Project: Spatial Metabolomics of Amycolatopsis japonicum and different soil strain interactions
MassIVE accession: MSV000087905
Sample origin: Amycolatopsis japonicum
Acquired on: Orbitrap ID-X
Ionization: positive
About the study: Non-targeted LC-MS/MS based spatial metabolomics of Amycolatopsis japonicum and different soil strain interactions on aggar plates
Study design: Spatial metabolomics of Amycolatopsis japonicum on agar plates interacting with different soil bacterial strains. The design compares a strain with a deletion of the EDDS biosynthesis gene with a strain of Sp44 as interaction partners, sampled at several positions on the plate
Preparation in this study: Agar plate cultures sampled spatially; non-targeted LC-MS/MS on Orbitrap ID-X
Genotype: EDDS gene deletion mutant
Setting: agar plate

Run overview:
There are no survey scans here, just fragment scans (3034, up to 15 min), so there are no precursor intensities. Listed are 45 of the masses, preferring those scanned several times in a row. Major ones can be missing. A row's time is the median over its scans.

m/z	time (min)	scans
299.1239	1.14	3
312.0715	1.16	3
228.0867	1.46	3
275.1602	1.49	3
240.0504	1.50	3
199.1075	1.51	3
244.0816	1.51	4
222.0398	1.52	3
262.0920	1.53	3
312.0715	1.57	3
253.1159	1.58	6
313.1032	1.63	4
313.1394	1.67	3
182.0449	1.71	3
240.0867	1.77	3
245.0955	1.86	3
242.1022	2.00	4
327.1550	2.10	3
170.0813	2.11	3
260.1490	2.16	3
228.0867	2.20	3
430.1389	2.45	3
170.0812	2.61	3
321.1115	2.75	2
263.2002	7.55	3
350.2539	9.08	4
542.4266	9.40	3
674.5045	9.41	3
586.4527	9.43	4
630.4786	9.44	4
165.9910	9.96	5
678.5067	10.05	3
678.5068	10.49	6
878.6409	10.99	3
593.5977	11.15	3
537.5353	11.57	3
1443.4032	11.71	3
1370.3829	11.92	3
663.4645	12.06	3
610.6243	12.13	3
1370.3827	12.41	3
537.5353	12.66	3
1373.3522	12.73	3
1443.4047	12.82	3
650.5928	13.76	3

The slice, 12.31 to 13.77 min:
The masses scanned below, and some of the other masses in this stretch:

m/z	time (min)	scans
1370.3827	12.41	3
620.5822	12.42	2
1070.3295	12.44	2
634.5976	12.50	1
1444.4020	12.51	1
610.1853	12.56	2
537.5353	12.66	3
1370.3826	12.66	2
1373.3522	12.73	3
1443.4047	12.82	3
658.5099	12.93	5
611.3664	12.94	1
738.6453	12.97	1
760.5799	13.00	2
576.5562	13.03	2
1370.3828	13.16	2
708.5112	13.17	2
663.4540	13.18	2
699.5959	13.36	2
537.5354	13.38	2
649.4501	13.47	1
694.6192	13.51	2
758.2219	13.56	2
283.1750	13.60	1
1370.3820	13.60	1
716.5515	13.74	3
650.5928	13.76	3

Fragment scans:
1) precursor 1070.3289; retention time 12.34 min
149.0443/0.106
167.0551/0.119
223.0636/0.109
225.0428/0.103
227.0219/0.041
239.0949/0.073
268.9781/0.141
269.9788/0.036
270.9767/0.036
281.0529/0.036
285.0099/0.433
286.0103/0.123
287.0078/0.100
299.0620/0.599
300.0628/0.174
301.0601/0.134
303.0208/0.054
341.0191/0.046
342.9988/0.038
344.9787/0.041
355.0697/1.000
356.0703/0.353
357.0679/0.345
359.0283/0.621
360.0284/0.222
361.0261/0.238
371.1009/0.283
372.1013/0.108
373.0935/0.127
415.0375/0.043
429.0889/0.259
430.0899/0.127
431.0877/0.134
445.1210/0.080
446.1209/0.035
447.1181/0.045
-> Likely siloxane background ion. Estimated probability 0.95.

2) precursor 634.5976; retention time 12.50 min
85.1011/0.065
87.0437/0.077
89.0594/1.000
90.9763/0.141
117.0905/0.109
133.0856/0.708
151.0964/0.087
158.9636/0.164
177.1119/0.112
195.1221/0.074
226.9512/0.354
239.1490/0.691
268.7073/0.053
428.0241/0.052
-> By mass alone: 151.0964 C6H15O4+, 133.0856 C6H13O3+, 117.0905 C6H13O2+, 89.0594 C4H9O2+, 87.0437 C4H7O2+.

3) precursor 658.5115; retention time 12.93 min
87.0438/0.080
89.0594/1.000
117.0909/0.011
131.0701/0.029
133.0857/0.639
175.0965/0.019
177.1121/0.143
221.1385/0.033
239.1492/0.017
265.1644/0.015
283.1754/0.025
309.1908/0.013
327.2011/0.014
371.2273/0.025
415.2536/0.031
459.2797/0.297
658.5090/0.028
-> C33H72NO11+; most likely C33H68O11 as [M+NH4]+. No structure assigned. Estimated probability 0.78. Class: Organooxygen compounds.
Candidates for C33H68O11 [M+NH4]+, with the chance of each:
- C13-Alcohol-10-ethoxylate, CCCCCCCCCCCCCOCCOCCOCCOCCOCCOCCOCCOCCOCCOCCO (23%)
- CCCCCCCCCCCC(C)OCCOCCOCCOCCOCCOCCOCCOCCOCCOCCO (20%)
- CC(C)CCCCCCCCCCOCCOCCOCCOCCOCCOCCOCCOCCOCCOCCO (5%)
- not listed (52%)

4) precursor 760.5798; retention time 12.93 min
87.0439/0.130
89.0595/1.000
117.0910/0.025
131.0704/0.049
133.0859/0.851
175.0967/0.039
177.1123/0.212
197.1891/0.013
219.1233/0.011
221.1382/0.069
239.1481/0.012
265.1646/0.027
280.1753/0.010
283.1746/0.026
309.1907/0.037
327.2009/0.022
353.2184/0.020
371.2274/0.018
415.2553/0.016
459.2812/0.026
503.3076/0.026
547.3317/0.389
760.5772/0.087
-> C38H82NO13+; most likely C38H78O13 as [M+NH4]+. No structure assigned. Estimated probability 0.81. Class: Organooxygen compounds.
Candidates for C38H78O13 [M+NH4]+, with the chance of each:
- CCCCCCCCCCCCCCOCCOCCOCCOCCOCCOCCOCCOCCOCCOCCOCCOCCO (36%)
- CCCCCCCCCCCCC(C)OCCOCCOCCOCCOCCOCCOCCOCCOCCOCCOCCOCCO (in silico) (3%)
- not listed (61%)

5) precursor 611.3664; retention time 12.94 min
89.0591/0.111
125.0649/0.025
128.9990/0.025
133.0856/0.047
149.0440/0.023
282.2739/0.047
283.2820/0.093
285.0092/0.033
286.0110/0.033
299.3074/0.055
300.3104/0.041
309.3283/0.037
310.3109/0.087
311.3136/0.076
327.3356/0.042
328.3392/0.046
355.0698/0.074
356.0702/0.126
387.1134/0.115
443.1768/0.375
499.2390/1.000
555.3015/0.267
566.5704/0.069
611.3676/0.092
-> Losses from the precursor: C4H8 to 555.3015. By mass alone: 89.0591 C4H9O2+.

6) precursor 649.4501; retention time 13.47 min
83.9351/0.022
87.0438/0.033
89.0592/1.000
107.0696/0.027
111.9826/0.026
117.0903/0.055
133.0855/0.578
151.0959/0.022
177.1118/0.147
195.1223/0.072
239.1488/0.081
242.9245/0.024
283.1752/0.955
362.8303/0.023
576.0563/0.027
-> C32H66NaO11+; most likely C32H66O11 as [M+Na]+. No structure assigned. Estimated probability 0.83. Class: Organooxygen compounds. This ion alone may not settle the call.

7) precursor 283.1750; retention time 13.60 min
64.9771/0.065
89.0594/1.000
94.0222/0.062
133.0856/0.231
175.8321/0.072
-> Ion formula C12H27O7+; adduct and structure open. Estimated probability 1.00. Class: Organooxygen compounds. May be an in-source fragment.

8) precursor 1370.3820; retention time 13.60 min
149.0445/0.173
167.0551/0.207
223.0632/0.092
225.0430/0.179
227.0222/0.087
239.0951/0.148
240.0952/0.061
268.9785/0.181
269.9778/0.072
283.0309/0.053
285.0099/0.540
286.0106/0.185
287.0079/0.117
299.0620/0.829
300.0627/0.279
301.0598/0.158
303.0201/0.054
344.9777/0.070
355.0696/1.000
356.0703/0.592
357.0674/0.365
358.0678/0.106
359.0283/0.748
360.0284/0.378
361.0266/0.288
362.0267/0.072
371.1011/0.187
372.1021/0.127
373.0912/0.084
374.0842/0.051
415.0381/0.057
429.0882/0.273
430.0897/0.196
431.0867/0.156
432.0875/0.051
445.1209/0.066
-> Likely siloxane background ion. Estimated probability 0.95.

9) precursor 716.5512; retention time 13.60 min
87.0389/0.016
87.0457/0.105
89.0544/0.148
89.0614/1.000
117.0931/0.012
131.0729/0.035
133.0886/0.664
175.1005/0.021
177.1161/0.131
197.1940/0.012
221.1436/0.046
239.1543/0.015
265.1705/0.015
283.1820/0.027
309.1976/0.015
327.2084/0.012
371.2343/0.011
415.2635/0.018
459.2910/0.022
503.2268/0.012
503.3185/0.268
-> Tentative composition C36H78NO12+. This scan alone may not settle the call. Much of the strong signal is not assigned to this ion.

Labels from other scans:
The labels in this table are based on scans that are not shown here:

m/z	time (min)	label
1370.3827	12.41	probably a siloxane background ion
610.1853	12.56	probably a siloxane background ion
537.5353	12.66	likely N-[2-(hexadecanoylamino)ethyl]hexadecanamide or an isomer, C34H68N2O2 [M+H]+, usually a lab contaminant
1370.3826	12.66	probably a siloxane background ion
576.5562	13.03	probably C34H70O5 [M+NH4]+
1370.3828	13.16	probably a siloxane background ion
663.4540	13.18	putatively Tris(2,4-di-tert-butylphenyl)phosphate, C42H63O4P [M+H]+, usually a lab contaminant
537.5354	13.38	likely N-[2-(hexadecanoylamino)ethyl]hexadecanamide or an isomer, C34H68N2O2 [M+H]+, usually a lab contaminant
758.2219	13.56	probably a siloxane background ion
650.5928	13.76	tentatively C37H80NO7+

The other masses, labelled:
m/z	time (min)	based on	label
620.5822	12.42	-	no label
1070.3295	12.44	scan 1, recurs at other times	probably a siloxane background ion (perhaps background, or a peak's tail)
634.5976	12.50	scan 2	no label
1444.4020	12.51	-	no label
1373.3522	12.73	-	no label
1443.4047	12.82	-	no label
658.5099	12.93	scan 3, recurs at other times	probably C33H68O11 [M+NH4]+ (perhaps background, or a peak's tail)
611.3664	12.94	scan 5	no label
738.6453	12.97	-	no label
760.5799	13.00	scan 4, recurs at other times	probably C38H78O13 [M+NH4]+ (perhaps background, or a peak's tail)
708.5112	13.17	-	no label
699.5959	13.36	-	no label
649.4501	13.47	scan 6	probably C32H66O11 [M+Na]+
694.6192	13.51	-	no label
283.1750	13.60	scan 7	C12H27O7+
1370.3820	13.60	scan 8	probably a siloxane background ion
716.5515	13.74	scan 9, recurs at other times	tentatively C36H78NO12+ (the spectrum may be mixed) (perhaps background, or a peak's tail)